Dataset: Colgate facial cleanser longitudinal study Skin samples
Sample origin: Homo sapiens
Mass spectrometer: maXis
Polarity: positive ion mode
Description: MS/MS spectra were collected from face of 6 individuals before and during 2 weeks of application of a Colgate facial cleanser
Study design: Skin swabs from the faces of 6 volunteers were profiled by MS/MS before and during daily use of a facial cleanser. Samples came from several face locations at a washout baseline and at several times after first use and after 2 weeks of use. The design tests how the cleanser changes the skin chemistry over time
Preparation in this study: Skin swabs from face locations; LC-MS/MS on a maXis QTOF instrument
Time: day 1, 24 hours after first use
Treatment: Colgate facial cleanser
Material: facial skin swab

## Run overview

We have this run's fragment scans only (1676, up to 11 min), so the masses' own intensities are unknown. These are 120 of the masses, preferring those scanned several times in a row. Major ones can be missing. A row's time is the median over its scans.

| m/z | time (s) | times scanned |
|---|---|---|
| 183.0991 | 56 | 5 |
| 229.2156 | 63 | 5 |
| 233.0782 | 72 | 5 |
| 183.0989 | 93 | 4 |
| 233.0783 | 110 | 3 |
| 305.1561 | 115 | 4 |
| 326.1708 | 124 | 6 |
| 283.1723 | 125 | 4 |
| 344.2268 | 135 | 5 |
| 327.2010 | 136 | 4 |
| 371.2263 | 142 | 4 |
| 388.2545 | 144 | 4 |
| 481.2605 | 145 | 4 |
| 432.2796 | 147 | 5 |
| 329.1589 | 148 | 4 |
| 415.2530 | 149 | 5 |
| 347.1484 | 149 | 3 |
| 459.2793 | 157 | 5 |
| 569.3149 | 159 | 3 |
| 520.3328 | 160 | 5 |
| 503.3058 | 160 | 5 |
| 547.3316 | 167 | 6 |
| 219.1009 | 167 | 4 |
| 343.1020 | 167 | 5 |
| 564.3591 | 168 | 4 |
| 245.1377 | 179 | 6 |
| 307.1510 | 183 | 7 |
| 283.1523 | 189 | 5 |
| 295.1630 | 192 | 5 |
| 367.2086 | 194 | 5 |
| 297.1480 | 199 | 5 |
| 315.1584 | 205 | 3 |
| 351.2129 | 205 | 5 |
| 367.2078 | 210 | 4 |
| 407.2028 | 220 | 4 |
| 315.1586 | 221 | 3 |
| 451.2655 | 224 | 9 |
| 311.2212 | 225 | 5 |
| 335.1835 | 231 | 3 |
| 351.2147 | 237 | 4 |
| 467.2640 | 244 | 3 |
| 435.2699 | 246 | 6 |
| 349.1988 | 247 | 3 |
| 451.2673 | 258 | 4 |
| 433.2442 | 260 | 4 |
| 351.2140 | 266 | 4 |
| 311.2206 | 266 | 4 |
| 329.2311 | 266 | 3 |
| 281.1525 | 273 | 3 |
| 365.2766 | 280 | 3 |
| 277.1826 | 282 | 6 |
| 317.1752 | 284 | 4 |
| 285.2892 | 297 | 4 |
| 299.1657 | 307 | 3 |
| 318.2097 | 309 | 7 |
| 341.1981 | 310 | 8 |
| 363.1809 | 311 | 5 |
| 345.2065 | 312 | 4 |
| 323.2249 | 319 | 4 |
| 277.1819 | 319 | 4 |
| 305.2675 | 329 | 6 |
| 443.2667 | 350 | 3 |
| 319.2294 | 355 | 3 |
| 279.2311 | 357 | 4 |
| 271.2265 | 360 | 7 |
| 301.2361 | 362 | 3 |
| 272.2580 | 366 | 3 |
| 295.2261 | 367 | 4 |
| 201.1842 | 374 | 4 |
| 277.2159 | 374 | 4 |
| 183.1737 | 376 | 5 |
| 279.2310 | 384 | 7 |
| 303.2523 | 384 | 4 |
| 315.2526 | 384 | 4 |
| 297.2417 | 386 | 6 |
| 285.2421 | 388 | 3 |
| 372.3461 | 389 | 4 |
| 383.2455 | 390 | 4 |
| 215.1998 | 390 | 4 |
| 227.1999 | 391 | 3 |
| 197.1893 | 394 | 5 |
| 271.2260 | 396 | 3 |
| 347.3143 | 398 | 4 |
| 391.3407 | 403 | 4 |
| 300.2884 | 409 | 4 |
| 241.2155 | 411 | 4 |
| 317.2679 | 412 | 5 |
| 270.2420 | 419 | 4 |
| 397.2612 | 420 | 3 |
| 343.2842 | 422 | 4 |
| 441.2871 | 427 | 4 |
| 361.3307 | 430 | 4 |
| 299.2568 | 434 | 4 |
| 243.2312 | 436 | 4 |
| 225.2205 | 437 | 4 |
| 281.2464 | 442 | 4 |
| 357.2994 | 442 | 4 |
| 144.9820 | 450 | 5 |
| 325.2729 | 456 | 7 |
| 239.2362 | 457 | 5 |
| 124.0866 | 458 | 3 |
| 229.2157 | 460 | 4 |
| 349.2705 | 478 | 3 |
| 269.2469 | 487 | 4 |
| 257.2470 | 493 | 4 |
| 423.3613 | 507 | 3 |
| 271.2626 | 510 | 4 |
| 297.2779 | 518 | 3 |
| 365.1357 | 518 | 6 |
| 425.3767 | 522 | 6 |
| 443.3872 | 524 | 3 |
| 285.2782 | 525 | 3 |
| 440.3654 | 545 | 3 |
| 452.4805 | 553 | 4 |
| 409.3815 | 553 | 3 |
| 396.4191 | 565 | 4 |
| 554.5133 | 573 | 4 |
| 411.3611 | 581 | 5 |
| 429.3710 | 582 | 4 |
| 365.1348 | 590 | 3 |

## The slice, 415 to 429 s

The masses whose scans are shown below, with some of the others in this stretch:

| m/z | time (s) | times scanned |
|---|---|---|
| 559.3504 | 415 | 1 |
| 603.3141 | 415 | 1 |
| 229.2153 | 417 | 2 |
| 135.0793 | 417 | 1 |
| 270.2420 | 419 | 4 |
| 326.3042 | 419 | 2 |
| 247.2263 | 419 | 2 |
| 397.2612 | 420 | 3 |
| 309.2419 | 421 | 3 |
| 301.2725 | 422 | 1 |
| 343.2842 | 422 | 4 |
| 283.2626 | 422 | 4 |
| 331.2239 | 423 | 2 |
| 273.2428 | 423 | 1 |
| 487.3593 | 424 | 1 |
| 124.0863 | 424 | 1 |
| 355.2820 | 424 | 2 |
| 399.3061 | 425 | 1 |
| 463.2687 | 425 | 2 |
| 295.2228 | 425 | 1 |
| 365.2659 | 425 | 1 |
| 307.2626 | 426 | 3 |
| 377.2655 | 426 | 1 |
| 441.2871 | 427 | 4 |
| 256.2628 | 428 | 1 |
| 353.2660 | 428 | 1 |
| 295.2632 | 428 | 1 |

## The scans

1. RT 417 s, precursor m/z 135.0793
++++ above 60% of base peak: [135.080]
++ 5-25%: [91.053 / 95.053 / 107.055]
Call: Tentative composition C9H11O+. This scan alone may not settle the call.

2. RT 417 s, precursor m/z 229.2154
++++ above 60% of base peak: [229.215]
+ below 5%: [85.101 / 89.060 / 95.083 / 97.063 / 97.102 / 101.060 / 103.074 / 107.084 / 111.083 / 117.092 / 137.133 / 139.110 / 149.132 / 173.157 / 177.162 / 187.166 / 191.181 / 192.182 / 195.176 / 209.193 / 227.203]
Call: Ion formula C14H29O2+; adduct and structure open. This scan alone may not settle the call.

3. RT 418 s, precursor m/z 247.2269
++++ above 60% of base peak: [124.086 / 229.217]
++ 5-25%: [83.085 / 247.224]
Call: Ion C14H31O3+, likely [M+H]+ of C14H30O3; structure open. Confidence 0.72.
Structure candidates for C14H30O3 [M+H]+, most likely first:
- 0.08 3-(1-hydroxyethyl)dodecane-2,6-diol, CCCCCCC(O)CCC(C(C)O)C(C)O
- 0.04 1-butoxydecane-2,5-diol, CCCCCC(O)CCC(O)COCCCC
- 0.88 none of these
Peaks:
- 83.085 C6H11+
- 229.217 C14H29O2+ (H2O lost)
- 247.224 C14H31O3+ (precursor)

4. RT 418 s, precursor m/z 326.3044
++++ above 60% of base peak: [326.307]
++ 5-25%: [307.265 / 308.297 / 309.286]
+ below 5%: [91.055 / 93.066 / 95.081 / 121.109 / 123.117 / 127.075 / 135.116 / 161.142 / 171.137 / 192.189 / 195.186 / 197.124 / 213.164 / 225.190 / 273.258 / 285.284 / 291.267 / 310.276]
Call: Ion C20H40NO2+, likely [M+H]+ of C20H39NO2; structure open.

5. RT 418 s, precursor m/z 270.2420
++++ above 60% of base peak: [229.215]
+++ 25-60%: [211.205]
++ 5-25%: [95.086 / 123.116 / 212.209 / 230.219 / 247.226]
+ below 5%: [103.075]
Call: Tentative composition C16H32NO2+. Confidence 0.84.
Peaks:
- 95.086 C7H11+
- 123.116 C9H15+
- 211.205 C14H27O+ (C2H5NO lost)
- 229.215 C14H29O2+ (C2H3N lost)

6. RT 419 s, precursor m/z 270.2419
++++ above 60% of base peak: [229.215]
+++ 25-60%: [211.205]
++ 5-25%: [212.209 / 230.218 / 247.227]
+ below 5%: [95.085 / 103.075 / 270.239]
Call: Tentative composition C16H32NO2+. Confidence 0.84.
Peaks:
- 95.085 C7H11+
- 211.205 C14H27O+ (C2H5NO lost)
- 229.215 C14H29O2+ (C2H3N lost)

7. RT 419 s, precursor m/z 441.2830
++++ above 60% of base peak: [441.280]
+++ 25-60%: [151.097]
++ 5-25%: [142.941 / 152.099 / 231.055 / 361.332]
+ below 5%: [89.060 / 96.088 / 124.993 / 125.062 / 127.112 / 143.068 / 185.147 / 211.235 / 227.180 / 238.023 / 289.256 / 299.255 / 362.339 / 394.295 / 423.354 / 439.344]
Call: Low-mass fragments fit 89.060 C4H9O2+.

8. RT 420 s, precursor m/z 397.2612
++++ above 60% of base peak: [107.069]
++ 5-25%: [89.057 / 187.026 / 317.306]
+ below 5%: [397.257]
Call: [M+H]+ of C19H40O6S; a weak lead is 2-(2-pentadecoxyethoxy)ethyl hydrogen sulfate, CCCCCCCCCCCCCCCOCCOCCOS(=O)(=O)O or something close to it. Confidence 0.62.
Peaks:
- 107.069 C4H11O3+
- 187.026 C4H11O6S+
- 317.306 C19H41O3+ (SO3 lost)
- 397.257 C19H41O6S+ (precursor)

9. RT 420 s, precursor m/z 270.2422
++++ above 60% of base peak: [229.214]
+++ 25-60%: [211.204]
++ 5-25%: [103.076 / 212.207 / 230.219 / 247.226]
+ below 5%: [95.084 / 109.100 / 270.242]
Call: Tentative composition C16H32NO2+. Confidence 0.84.
Peaks:
- 95.084 C7H11+
- 103.076 C5H11O2+
- 211.204 C14H27O+ (C2H5NO lost)
- 229.214 C14H29O2+ (C2H3N lost)
- 270.242 C16H32NO2+ (precursor)

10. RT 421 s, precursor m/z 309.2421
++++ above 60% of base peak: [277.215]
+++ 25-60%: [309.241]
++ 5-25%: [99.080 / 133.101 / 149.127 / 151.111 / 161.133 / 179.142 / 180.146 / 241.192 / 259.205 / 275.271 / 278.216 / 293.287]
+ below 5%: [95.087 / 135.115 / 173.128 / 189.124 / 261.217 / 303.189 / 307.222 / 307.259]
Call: Tentatively the lipid FA 18:3;O methyl ester (C19H32O3, [M+H]+). Confidence 0.65.
Peaks:
- 95.087 C7H11+
- 99.080 C6H11O+
- 133.101 C10H13+
- 151.111 C10H15O+
- 161.133 C12H17+
- 179.142 C12H19O+
- 259.205 C18H27O+
- 277.215 C18H29O2+ (CH4O lost)
- 309.241 C19H33O3+ (precursor)

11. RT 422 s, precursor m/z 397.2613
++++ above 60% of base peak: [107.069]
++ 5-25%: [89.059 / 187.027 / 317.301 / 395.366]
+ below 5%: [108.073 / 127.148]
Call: [M+H]+ of C19H40O6S; a weak lead is 2-(2-pentadecoxyethoxy)ethyl hydrogen sulfate, CCCCCCCCCCCCCCCOCCOCCOS(=O)(=O)O or something close to it. Confidence 0.59.
Peaks:
- 89.059 C4H9O2+
- 107.069 C4H11O3+
- 187.027 C4H11O6S+

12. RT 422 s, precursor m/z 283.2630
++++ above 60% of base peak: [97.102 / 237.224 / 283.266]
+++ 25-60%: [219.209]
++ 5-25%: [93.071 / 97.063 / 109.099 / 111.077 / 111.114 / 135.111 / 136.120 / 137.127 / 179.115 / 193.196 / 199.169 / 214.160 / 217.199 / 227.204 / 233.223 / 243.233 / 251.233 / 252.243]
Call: Low-mass fragments fit 97.102 C7H13+.

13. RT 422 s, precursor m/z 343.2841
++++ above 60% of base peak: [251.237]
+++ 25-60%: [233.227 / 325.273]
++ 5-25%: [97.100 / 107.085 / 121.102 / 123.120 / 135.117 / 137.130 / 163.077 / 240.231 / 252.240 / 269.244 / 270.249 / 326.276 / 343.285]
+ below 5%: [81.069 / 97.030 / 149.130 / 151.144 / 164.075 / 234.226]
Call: Ion C20H39O4+, likely [M+H]+ of C20H38O4; structure open. Confidence 0.95. Likely class: Glycerolipids.
Peaks:
- 97.100 C7H13+
- 107.085 C8H11+
- 121.102 C9H13+
- 135.117 C10H15+
- 233.227 C17H29+
- 251.237 C17H31O+ (C3H8O3 lost)
- 325.273 C20H37O3+ (H2O lost)

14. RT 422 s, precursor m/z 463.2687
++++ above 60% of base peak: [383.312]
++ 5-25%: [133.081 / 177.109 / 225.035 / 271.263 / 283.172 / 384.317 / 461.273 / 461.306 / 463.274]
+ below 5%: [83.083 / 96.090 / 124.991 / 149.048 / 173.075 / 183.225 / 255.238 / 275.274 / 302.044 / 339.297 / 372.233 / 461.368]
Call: Ion C21H44NaO7S+, likely [M+Na]+ of C21H44O7S; structure open. Confidence 0.75. Likely class: Organic sulfuric acids and derivatives.
Structure candidates for C21H44O7S [M+Na]+, most likely first:
- 0.38 2-[2-(2-pentadecoxyethoxy)ethoxy]ethyl hydrogen sulfate, CCCCCCCCCCCCCCCOCCOCCOCCOS(=O)(=O)O
- 0.62 none of these
Peaks:
- 124.991 C2H5O4S+
- 271.263 C17H35O2+
- 275.274 C20H35+
- 283.172 C14H28NaO2S+
- 383.312 C21H44NaO4+ (SO3 lost)
- 463.274 C21H44NaO7S+ (precursor)

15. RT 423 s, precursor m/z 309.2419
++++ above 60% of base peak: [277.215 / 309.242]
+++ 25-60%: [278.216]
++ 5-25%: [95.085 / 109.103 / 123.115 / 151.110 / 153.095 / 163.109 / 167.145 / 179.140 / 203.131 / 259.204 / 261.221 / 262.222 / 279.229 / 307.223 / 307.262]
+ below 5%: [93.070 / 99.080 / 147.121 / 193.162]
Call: Ion C19H33O3+, likely [M+H]+ of C19H32O3; structure open. This scan alone may not settle the call. Confidence 0.74.
Peaks:
- 95.085 C7H11+
- 99.080 C6H11O+
- 151.110 C10H15O+
- 259.204 C18H27O+
- 261.221 C18H29O+ (CH4O2 lost)
- 277.215 C18H29O2+ (CH4O lost)
- 279.229 C18H31O2+ (CH2O lost)
- 309.242 C19H33O3+ (precursor)

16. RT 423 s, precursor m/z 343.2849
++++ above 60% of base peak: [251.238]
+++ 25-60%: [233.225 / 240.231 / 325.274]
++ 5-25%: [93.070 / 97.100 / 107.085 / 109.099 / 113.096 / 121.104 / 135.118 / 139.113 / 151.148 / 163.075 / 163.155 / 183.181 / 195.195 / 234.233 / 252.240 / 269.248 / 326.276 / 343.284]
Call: Ion C20H39O4+, likely [M+H]+ of C20H38O4; structure open. Confidence 0.93. Likely class: Glycerolipids.
Peaks:
- 93.070 C7H9+
- 97.100 C7H13+
- 107.085 C8H11+
- 113.096 C7H13O+
- 139.113 C9H15O+
- 151.148 C11H19+
- 233.225 C17H29+
- 251.238 C17H31O+ (C3H8O3 lost)
- 269.248 C17H33O2+ (C3H6O2 lost)
- 325.274 C20H37O3+ (H2O lost)
- 343.284 C20H39O4+ (precursor)

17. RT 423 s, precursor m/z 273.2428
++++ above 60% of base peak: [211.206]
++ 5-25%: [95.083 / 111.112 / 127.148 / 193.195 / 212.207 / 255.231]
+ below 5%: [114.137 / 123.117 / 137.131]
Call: Ion C16H33O3+, likely [M+H]+ of C16H32O3; structure open. Confidence 0.96. Likely class: Organooxygen compounds.
Structure candidates for C16H32O3 [M+H]+, most likely first:
- 0.17 1-(2-hydroxyethoxy)tetradecan-3-one, CCCCCCCCCCCC(=O)CCOCCO
- 0.03 2-hydroxyethyl tetradecanoate, CCCCCCCCCCCCCC(=O)OCCO
- 0.80 none of these
Peaks:
- 123.117 C9H15+
- 127.148 C9H19+
- 193.195 C14H25+
- 211.206 C14H27O+ (C2H6O2 lost)
- 255.231 C16H31O2+ (H2O lost)

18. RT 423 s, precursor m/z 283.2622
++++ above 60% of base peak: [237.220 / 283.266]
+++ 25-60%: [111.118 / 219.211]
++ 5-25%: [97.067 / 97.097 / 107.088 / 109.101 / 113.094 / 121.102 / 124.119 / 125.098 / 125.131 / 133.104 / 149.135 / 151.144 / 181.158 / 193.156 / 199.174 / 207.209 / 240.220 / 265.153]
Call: Tentative formulas, best first: C18H35O2+, score 0.51. Top candidate: [M+H]+ of C18H34O2. If C18H35O2+: fragment formulas: 237.220 C16H29O+, 219.211 C16H27+, 207.209 C15H27+, 181.158 C12H21O+, 121.102 C9H13+, 111.118 C8H15+, 109.101 C8H13+. Neutral losses: C2H6O to 237.220.

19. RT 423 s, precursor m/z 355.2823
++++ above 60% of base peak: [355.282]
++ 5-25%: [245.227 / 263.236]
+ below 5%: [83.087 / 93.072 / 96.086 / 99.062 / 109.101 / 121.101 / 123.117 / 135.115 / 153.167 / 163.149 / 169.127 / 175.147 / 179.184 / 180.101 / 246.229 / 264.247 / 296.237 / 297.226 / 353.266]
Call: Tentatively the lipid MG 18:2 (C21H38O4, [M+H]+).

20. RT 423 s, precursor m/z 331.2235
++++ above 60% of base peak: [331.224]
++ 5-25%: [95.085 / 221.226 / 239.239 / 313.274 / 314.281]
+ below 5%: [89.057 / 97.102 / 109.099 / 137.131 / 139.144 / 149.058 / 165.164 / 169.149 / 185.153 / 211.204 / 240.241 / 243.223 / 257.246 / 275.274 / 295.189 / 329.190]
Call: Elutes with scan 10, and the two masses fit one molecule, C19H32O3, as [M+H]+ there and [M+Na]+ here. That would make the ion C19H32NaO3+.

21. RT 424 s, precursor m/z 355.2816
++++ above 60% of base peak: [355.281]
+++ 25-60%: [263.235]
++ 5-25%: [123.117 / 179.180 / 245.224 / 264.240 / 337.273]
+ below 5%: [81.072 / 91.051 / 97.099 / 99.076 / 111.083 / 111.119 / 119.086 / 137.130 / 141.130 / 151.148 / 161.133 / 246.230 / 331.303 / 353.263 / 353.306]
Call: Ion formula C21H39O4+; adduct and structure open. Confidence 1.00.
Peaks:
- 119.086 C9H11+
- 123.117 C9H15+
- 151.148 C11H19+
- 161.133 C12H17+
- 179.180 C13H23+
- 245.224 C18H29+
- 263.235 C18H31O+ (C3H8O3 lost)
- 337.273 C21H37O3+ (H2O lost)
- 355.281 C21H39O4+ (precursor)

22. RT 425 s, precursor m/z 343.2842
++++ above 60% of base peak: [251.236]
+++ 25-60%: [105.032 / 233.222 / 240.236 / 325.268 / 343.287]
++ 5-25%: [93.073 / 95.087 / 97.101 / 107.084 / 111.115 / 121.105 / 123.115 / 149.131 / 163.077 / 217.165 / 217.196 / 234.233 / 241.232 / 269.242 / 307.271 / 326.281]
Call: Tentatively the lipid MG 17:1 (C20H38O4, [M+H]+). Much of the strong signal is not assigned to this ion.

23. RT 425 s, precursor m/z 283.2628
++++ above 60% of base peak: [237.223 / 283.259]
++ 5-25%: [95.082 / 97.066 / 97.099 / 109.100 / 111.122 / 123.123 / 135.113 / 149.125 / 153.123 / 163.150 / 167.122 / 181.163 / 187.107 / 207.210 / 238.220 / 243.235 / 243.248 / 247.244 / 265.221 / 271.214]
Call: Low-mass fragments fit 97.066 C6H9O+.

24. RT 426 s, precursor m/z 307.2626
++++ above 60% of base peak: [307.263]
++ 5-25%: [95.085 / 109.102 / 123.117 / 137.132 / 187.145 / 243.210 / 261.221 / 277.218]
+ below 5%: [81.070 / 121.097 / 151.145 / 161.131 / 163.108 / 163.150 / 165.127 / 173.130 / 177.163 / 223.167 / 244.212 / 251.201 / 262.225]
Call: Tentatively the lipid FA 18:3 ethyl ester (C20H34O2, [M+H]+). Confidence 0.59.
Peaks:
- 81.070 C6H9+
- 95.085 C7H11+
- 109.102 C8H13+
- 123.117 C9H15+
- 137.132 C10H17+
- 165.127 C11H17O+
- 177.163 C13H21+
- 243.210 C18H27+
- 251.201 C16H27O2+ (C4H8 lost)
- 261.221 C18H29O+ (C2H6O lost)
- 277.218 C18H29O2+ (C2H6 lost)
- 307.263 C20H35O2+ (precursor)

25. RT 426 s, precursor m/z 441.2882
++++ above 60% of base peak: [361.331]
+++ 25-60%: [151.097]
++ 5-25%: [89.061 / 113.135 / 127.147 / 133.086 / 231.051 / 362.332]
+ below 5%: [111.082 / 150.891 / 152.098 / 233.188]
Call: Appears at about the same time as scan 14, and the two masses fit one molecule, C21H44O7S, as [M+Na]+ there and [M+H]+ here. [M+H]+ of C21H44O7S; a weak lead is 2-[2-(2-pentadecoxyethoxy)ethoxy]ethyl hydrogen sulfate, CCCCCCCCCCCCCCCOCCOCCOCCOS(=O)(=O)O or something close to it. Confidence 0.60. Likely class: Organic sulfuric acids and derivatives.
Peaks:
- 127.147 C9H19+
- 133.086 C6H13O3+
- 151.097 C6H15O4+
- 361.331 C21H45O4+ (SO3 lost)

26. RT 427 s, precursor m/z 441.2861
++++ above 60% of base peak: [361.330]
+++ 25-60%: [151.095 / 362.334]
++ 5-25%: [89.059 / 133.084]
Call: Comes out with scan 14, and the two masses fit one molecule, C21H44O7S, as [M+Na]+ there and [M+H]+ here. [M+H]+ of C21H44O7S; a weak lead is 2-[2-(2-pentadecoxyethoxy)ethoxy]ethyl hydrogen sulfate, CCCCCCCCCCCCCCCOCCOCCOCCOS(=O)(=O)O or something close to it. This scan alone may not settle the call. Confidence 0.59.
Peaks:
- 89.059 C4H9O2+
- 361.330 C21H45O4+ (SO3 lost)

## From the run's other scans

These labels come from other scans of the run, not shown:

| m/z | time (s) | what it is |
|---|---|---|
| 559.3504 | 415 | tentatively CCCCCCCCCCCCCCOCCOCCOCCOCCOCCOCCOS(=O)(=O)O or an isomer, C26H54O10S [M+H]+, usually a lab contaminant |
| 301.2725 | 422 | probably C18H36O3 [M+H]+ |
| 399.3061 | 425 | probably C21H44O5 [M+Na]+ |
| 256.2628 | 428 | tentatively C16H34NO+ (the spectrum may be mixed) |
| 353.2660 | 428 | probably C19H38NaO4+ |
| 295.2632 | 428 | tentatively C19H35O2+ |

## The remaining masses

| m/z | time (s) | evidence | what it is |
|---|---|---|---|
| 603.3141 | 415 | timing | probably [M+2Na-H]+ of the molecule that gives 559.3504 (tentatively CCCCCCCCCCCCCCOCCOCCOCCOCCOCCOCCOS(=O)(=O)O or an isomer), usually a lab contaminant |
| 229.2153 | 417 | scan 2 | probably C14H29O2+ |
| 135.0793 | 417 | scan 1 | tentatively C9H11O+ |
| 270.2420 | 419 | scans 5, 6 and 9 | tentatively C16H32NO2+ |
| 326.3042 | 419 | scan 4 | probably C20H39NO2 [M+H]+ |
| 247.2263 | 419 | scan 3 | probably C14H30O3 [M+H]+ |
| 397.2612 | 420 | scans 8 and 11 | tentatively 2-(2-pentadecoxyethoxy)ethyl hydrogen sulfate or an isomer, C19H40O6S [M+H]+, usually a lab contaminant |
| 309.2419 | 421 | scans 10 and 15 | tentatively FA 18:3;O methyl ester, C19H32O3 [M+H]+ |
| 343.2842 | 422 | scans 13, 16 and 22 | tentatively MG 17:1, C20H38O4 [M+H]+ (the spectrum may be mixed) |
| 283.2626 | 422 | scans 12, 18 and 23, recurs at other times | unknown (perhaps background, or a peak's tail) |
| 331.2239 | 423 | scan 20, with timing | probably [M+Na]+ of the molecule that gives 309.2419 (tentatively FA 18:3;O methyl ester) |
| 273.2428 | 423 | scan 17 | probably C16H32O3 [M+H]+ |
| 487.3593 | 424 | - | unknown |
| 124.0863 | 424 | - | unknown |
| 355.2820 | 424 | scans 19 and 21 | tentatively MG 18:2, C21H38O4 [M+H]+ |
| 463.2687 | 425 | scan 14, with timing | probably [M+Na]+ of the molecule that gives 441.2871 (C21H44O7S), usually a lab contaminant |
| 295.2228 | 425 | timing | probably [M+Na]+ of the molecule that gives 273.2428 (C16H32O3) |
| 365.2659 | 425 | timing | probably [M+Na]+ of the molecule that gives 343.2842 (tentatively MG 17:1) |
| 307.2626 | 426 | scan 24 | tentatively FA 18:3 ethyl ester, C20H34O2 [M+H]+ |
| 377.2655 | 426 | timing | probably [M+Na]+ of the molecule that gives 355.2820 (tentatively MG 18:2) |
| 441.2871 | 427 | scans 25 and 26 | tentatively 2-[2-(2-pentadecoxyethoxy)ethoxy]ethyl hydrogen sulfate or an isomer, C21H44O7S [M+H]+, usually a lab contaminant |

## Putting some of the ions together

- At 415 s, 2 masses probably come from one molecule, tentatively CCCCCCCCCCCCCCOCCOCCOCCOCCOCCOCCOS(=O)(=O)O or an isomer (C26H54O10S), usually a lab contaminant: 559.3504 [M+H]+ and 603.3141 [M+2Na-H]+.
- At 421 s, 2 masses probably come from one molecule, tentatively FA 18:3;O methyl ester (C19H32O3): 309.2419 [M+H]+ and 331.2239 [M+Na]+.
- At 422 s, 2 masses probably come from one molecule, tentatively MG 17:1 (C20H38O4): 343.2842 [M+H]+ and 365.2659 [M+Na]+.
- At 423 s, 2 masses probably come from one molecule, C16H32O3: 273.2428 [M+H]+ and 295.2228 [M+Na]+.
- At 424 s, 2 masses probably come from one molecule, tentatively MG 18:2 (C21H38O4): 355.2820 [M+H]+ and 377.2655 [M+Na]+.
- At 427 s, 2 masses probably come from one molecule, tentatively 2-[2-(2-pentadecoxyethoxy)ethoxy]ethyl hydrogen sulfate or an isomer (C21H44O7S), usually a lab contaminant: 441.2871 [M+H]+ and 463.2687 [M+Na]+.